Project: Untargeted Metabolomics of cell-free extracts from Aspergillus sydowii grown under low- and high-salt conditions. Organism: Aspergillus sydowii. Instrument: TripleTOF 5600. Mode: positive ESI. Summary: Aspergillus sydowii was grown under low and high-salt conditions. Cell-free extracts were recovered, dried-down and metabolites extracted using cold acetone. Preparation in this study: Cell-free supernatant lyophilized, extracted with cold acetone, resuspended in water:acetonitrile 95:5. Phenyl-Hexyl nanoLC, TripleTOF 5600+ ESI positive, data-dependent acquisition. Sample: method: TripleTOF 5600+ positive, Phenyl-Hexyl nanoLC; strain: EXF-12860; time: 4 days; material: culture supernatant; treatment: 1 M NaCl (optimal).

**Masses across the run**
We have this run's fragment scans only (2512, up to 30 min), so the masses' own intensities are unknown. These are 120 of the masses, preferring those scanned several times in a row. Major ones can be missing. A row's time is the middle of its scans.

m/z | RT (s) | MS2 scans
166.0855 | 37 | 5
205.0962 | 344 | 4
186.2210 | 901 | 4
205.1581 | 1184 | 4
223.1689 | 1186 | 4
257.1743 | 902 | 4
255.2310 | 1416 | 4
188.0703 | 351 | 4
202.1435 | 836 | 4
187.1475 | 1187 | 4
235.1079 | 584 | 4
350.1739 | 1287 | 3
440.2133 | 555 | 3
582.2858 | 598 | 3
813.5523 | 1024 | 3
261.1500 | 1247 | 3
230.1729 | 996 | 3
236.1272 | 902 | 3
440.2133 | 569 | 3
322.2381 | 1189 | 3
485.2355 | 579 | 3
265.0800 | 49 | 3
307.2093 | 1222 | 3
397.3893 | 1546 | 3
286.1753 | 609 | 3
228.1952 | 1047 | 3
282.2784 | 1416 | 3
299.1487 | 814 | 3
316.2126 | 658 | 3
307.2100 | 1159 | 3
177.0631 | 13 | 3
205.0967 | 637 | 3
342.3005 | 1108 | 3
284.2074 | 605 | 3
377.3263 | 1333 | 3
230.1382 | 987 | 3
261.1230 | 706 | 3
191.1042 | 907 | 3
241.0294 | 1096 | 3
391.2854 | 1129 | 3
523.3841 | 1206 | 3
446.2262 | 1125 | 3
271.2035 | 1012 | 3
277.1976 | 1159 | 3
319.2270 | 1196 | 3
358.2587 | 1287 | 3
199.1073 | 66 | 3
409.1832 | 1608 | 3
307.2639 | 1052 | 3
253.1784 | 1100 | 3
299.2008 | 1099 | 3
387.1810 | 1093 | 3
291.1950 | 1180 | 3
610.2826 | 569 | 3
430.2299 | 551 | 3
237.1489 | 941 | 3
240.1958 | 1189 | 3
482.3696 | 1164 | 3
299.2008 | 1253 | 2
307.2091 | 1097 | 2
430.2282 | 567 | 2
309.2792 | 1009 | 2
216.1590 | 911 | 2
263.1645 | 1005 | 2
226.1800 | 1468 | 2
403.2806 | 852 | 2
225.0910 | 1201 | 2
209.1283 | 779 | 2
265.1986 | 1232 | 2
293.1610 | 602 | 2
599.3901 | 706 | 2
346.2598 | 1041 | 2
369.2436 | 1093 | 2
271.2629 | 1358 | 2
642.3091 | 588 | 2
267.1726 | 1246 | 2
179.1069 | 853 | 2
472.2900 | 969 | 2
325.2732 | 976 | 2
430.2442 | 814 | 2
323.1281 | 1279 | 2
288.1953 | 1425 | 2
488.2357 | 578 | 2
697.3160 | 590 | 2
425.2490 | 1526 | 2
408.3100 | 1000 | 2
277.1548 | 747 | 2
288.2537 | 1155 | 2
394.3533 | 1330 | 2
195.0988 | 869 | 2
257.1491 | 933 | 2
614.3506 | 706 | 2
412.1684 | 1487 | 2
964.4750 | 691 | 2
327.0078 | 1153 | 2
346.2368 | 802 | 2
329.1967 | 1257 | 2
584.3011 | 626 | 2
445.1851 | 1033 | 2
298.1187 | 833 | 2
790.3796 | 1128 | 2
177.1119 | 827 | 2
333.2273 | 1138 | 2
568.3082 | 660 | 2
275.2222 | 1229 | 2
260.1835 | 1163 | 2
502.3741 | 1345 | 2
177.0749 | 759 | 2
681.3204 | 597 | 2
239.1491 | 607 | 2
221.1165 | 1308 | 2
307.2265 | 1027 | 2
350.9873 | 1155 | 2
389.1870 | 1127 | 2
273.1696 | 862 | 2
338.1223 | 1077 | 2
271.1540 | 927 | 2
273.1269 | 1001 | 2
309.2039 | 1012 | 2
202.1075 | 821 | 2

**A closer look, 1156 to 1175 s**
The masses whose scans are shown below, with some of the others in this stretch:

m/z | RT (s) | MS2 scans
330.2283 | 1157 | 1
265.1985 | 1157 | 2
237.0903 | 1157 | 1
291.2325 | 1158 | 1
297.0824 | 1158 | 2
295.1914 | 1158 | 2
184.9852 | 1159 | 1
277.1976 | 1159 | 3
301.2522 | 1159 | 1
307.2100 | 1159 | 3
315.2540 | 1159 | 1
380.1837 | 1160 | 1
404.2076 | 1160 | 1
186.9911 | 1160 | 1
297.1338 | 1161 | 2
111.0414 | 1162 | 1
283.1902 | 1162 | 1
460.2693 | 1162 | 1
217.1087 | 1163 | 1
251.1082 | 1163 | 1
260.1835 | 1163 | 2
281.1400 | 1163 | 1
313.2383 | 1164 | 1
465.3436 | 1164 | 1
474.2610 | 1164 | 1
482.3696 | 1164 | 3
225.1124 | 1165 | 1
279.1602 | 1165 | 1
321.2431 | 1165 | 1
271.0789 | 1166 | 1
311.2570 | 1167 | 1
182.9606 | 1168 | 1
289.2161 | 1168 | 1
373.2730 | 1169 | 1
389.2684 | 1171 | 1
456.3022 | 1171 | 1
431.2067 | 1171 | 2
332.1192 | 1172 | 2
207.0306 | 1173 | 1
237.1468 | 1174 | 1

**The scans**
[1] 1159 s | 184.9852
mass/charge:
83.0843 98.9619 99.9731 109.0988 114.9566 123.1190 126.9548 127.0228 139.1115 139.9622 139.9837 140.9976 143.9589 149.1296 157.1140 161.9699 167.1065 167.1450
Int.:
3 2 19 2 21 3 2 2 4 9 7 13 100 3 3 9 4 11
Reads as inorganic or metal-containing ion. Confidence 0.80.

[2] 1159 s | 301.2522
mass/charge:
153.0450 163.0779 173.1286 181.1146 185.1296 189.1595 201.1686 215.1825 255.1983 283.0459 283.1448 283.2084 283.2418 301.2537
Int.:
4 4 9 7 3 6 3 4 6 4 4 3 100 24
Composition C21H33O+; not identified further. Confidence 0.92.
Annotated peaks: 301.2537 C21H33O+ (precursor); 283.2418 C21H31+ loss of H2O

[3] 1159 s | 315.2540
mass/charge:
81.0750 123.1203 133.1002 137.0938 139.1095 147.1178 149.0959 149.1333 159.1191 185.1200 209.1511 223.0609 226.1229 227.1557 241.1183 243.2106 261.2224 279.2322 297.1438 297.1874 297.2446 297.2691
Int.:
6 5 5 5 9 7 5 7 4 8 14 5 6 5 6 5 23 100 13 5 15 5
Ion C18H35O4+, likely [M+H]+ of C18H34O4; structure open. Confidence 0.85.
Annotated peaks: 297.2446 C18H33O3+ loss of H2O; 279.2322 C18H31O2+ loss of 2 H2O; 261.2224 C18H29O+ loss of 3 H2O; 243.2106 C18H27+; 149.1333 C11H17+; 149.0959 C10H13O+; 147.1178 C11H15+; 133.1002 C10H13+

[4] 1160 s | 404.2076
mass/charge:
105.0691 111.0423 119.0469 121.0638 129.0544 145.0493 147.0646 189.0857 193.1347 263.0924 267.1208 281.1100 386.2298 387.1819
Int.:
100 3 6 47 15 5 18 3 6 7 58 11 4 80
Ion C22H30NO6+, likely [M+NH4]+ of C22H26O6; structure open. Confidence 0.98.
Structure candidates for C22H26O6 [M+NH4]+, most likely first: 0.29 Cc1ccc(C2OC3COC(c4ccc(C)cc4)OC3C(C(O)CO)O2)cc1; 0.06 Cc1cccc(C2OC3COC(c4cccc(C)c4)OC3C(C(O)CO)O2)c1; 0.05 Cc1ccccc1C1OC2COC(c3ccccc3C)OC2C(C(O)CO)O1; 0.04 Cc1ccc(C2OCC(C3OC(c4ccc(C)cc4)OC3C(O)CO)O2)cc1; 0.56 none of these
Annotated peaks: 387.1819 C22H27O6+ loss of NH3; 267.1208 C14H19O5+; 263.0924 C14H15O5+; 147.0646 C6H11O4+; 145.0493 C6H9O4+; 129.0544 C6H9O3+; 121.0638 C8H9O+; 105.0691 C8H9+

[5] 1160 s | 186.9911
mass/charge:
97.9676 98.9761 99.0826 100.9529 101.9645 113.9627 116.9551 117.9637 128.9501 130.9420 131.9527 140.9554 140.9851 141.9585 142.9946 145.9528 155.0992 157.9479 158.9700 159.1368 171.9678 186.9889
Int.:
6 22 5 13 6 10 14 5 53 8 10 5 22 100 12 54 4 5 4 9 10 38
Reads as inorganic or metal-containing ion. Confidence 0.80.

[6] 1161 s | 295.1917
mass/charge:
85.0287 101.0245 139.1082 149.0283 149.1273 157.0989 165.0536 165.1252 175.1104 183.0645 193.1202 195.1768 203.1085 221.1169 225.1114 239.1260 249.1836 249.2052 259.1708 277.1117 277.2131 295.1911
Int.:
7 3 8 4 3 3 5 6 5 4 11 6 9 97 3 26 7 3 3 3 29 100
Ion C17H27O4+, likely [M+H]+ of C17H26O4; structure open. Confidence 0.84.
Annotated peaks: 295.1911 C17H27O4+ (precursor); 249.1836 C16H25O2+ loss of CH2O2; 239.1260 C13H19O4+ loss of C4H8; 221.1169 C13H17O3+ loss of C4H10O; 183.0645 C9H11O4+; 175.1104 C12H15O+; 165.0536 C9H9O3+; 85.0287 C4H5O2+

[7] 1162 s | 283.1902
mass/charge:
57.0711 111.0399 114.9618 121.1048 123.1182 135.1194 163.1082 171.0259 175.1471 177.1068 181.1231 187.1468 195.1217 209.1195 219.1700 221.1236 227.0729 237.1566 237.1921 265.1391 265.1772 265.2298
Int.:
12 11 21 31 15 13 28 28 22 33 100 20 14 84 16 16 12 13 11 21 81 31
Ion C16H27O4+, likely [M+H]+ of C16H26O4; structure open.

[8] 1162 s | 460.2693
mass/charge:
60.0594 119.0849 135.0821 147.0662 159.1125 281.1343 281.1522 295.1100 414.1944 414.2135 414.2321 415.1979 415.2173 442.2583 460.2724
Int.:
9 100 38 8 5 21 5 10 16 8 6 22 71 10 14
Best ion formula, uncertain: C26H38NO6+. Confidence 0.59.
Annotated peaks: 460.2724 C26H38NO6+ (precursor); 442.2583 C26H36NO5+ loss of H2O; 414.2321 C24H32NO5+ loss of C2H6O; 281.1522 C19H21O2+; 147.0662 C6H11O4+; 135.0821 C9H11O+; 119.0849 C9H11+

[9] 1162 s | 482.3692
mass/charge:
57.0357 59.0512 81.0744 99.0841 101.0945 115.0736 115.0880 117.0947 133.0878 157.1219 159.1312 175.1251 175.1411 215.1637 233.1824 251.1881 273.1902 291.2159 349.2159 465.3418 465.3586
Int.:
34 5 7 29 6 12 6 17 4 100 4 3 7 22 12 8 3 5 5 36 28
Ion C24H52NO8+, likely [M+NH4]+ of C24H48O8; structure open. A better scan would help confirm this. Confidence 0.91.
Structure candidates for C24H48O8 [M+NH4]+, most likely first: 0.09 CCC(C)(C)C(=O)OCCCOCCCOCCCOCCCOCCCOCCCO; 0.08 C=CCOCC(C)OCC(C)OCC(C)OCC(C)OCC(C)OCC(C)OCC(C)O (in silico); 0.83 none of these
Annotated peaks: 465.3418 C24H49O8+ loss of NH3; 291.2159 C15H31O5+; 215.1637 C12H23O3+; 157.1219 C9H17O2+

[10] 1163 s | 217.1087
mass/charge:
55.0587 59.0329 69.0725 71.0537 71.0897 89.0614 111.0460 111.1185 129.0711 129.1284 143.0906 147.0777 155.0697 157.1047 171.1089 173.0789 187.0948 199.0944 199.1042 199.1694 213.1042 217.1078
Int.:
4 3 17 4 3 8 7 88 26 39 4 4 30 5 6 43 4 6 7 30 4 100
Small ions: 111.1185 C8H15+, 89.0614 C4H9O2+.

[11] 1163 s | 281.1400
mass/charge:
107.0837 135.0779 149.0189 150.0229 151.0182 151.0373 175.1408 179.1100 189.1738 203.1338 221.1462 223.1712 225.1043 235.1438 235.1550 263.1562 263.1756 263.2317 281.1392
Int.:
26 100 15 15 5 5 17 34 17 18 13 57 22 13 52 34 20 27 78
Best ion formula, uncertain: C15H21O5+. A better scan would help confirm this.

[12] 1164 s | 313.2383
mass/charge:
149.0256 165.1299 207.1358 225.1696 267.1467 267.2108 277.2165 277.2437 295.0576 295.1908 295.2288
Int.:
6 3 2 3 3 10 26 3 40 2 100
Ion C18H33O4+, likely [M+H]+ of C18H32O4; structure open. Confidence 0.79.
Annotated peaks: 295.2288 C18H31O3+ loss of H2O; 277.2165 C18H29O2+ loss of 2 H2O

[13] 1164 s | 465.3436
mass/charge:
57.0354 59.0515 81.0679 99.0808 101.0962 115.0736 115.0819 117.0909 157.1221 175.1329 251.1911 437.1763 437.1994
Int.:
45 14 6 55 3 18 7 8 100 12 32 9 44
Comes out with scan 9, and together they fit one molecule, C24H48O8, as [M+NH4]+ there and [M+H]+ here. So this ion is probably C24H49O8+.
Annotated peaks: 175.1329 C9H19O3+; 157.1221 C9H17O2+; 117.0909 C6H13O2+; 99.0808 C6H11O+

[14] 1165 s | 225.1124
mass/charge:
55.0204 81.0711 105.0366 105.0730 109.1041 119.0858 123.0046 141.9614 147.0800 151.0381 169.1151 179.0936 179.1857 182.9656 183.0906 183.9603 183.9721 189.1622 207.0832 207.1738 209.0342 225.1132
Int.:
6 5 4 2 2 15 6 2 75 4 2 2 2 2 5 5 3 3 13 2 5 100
Ion C12H17O4+, likely [M+H]+ of C12H16O4; structure open. Confidence 0.79.
Annotated peaks: 225.1132 C12H17O4+ (precursor); 151.0381 C8H7O3+ loss of C4H10O; 147.0800 C10H11O+ loss of C2H6O3; 119.0858 C9H11+; 81.0711 C6H9+

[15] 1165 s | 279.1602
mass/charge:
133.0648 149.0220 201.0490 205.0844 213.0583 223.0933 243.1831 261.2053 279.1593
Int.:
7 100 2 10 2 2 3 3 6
Ion C16H23O4+, likely [M+H]+ of C16H22O4; structure open. Confidence 0.97. Likely class: Benzene and substituted derivatives.
Annotated peaks: 279.1593 C16H23O4+ (precursor); 205.0844 C12H13O3+ loss of C4H10O; 149.0220 C8H5O3+; 133.0648 C9H9O+

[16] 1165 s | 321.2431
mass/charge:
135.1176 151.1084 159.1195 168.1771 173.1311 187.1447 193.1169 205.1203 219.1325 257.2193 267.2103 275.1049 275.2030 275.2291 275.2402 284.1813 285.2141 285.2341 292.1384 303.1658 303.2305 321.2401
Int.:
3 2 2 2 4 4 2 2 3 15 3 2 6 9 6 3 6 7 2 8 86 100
Ion C20H33O3+, likely [M+H]+ of C20H32O3; structure open. Confidence 0.83.
Annotated peaks: 321.2401 C20H33O3+ (precursor); 303.2305 C20H31O2+ loss of H2O; 275.2030 C18H27O2+ loss of C2H6O; 173.1311 C13H17+

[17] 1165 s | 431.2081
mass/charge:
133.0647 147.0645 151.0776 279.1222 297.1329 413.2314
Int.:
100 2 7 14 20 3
Ion C24H31O7+, likely [M+H]+ of C24H30O7; structure open. Confidence 0.90.
Annotated peaks: 297.1329 C15H21O6+; 279.1222 C15H19O5+; 133.0647 C9H9O+

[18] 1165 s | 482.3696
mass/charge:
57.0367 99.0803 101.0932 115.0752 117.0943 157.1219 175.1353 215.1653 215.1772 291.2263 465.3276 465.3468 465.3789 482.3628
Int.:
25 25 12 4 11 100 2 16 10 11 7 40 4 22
Ion C24H52NO8+, likely [M+NH4]+ of C24H48O8; structure open. Confidence 0.98. Likely class: Organooxygen compounds.
Structure candidates for C24H48O8 [M+NH4]+, most likely first: 0.17 C=CCOCC(C)OCC(C)OCC(C)OCC(C)OCC(C)OCC(C)OCC(C)O (in silico); 0.03 C=CCOC(C)COC(C)COC(C)COC(C)COC(C)COC(C)COC(C)CO (in silico); 0.80 none of these
Annotated peaks: 465.3468 C24H49O8+ loss of NH3; 215.1653 C12H23O3+; 157.1219 C9H17O2+; 99.0803 C6H11O+

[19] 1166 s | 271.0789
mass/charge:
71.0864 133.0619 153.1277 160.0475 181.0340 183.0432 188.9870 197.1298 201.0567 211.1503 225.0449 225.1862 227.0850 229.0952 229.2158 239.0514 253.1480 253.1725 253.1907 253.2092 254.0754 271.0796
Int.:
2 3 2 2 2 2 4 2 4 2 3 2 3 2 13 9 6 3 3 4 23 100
Losses from the precursor: CH4O to 239.0514. Small ions: 71.0864 C5H11+.

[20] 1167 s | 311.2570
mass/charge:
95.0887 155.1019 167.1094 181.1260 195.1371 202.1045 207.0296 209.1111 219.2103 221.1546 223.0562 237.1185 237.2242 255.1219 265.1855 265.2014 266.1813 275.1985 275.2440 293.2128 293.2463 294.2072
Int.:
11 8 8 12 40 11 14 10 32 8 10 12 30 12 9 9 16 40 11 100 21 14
Best ion formula, uncertain: C19H35O3+.

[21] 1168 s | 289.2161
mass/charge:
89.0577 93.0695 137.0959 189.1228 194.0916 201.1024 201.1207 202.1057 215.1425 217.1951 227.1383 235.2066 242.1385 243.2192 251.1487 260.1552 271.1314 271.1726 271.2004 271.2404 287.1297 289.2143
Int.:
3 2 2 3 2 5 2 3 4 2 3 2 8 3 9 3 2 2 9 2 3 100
No confident match or formula.

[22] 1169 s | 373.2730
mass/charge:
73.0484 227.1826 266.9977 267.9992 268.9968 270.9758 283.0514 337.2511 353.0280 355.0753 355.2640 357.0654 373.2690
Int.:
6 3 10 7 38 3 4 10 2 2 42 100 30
Best ion formula, uncertain: C24H37O3+. Much of the strong signal is not assigned to this ion.

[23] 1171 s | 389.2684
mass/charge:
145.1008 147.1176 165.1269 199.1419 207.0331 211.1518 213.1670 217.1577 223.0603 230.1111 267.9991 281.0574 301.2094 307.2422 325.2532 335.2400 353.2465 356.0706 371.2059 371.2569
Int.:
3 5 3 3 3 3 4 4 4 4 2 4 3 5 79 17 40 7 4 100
Tentatively 3,12-Diketocholanic acid, CC(CCC(=O)O)C1CCC2C3CCC4CC(=O)CCC4(C)C3CC(=O)C12C (C24H36O4, [M+H]+). Confidence 0.66. Likely class: Steroids and steroid derivatives.
Structure candidates for C24H36O4 [M+H]+, most likely first: 0.66 3,12-Diketocholanic acid, CC(CCC(=O)O)C1CCC2C3CCC4CC(=O)CCC4(C)C3CC(=O)C12C; 0.04 3,7-Diketocholanic acid, CC(CCC(=O)O)C1CCC2C3C(=O)CC4CC(=O)CCC4(C)C3CCC12C; 0.30 none of these
Annotated peaks: 371.2569 C24H35O3+ loss of H2O; 353.2465 C24H33O2+ loss of 2 H2O; 335.2400 C24H31O+ loss of 3 H2O; 325.2532 C23H33O+ loss of CH2O2 + H2O; 307.2422 C23H31+; 217.1577 C15H21O+; 147.1176 C11H15+

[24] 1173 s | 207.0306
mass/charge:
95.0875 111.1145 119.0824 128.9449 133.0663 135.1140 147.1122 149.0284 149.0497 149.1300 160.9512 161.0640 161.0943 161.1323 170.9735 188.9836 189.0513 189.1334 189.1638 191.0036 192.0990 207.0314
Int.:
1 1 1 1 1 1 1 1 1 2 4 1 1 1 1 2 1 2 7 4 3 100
No annotation.

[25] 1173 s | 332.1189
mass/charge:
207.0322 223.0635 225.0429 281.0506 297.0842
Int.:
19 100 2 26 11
Reads as siloxane background ion. Confidence 0.95.

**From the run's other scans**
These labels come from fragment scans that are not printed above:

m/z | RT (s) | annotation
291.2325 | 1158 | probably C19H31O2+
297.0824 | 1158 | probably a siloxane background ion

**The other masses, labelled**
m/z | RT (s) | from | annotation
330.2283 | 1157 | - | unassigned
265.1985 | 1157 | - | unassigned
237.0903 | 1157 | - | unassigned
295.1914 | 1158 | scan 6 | probably C17H26O4 [M+H]+
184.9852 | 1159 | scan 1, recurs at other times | probably an inorganic or metal-containing ion (perhaps background, or a peak's tail)
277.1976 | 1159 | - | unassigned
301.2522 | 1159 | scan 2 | C21H33O+
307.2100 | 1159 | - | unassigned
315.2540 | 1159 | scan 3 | probably C18H34O4 [M+H]+
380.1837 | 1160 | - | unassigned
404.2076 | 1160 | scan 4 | probably C22H26O6 [M+NH4]+
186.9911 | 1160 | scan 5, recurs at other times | probably an inorganic or metal-containing ion (perhaps background, or a peak's tail)
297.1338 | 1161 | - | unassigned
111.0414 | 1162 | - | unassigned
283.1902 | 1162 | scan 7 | probably C16H26O4 [M+H]+
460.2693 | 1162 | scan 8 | tentatively C26H38NO6+
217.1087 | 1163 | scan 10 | unassigned
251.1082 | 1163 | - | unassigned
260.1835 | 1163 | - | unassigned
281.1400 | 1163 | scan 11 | tentatively C15H21O5+
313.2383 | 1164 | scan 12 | probably C18H32O4 [M+H]+
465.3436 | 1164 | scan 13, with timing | probably [M+H]+ of the molecule that gives 482.3696 (C24H48O8)
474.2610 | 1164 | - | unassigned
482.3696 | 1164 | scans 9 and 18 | probably C24H48O8 [M+NH4]+
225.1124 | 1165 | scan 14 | probably C12H16O4 [M+H]+
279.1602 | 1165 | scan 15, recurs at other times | probably C16H22O4 [M+H]+ (perhaps background, or a peak's tail)
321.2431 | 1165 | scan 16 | probably C20H32O3 [M+H]+
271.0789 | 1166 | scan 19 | unassigned
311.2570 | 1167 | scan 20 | tentatively C19H35O3+
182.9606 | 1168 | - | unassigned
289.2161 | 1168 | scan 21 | unassigned
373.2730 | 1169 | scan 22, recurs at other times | tentatively C24H37O3+ (the spectrum may be mixed) (perhaps background, or a peak's tail)
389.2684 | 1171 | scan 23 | tentatively 3,12-Diketocholanic acid, C24H36O4 [M+H]+
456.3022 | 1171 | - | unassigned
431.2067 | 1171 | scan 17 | probably C24H30O7 [M+H]+
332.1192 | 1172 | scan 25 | probably a siloxane background ion
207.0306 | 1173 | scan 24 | unassigned
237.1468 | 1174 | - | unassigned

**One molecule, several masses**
- At 1164 s, 2 masses probably come from one molecule, C24H48O8: 482.3696 [M+NH4]+ and 465.3436 [M+H]+.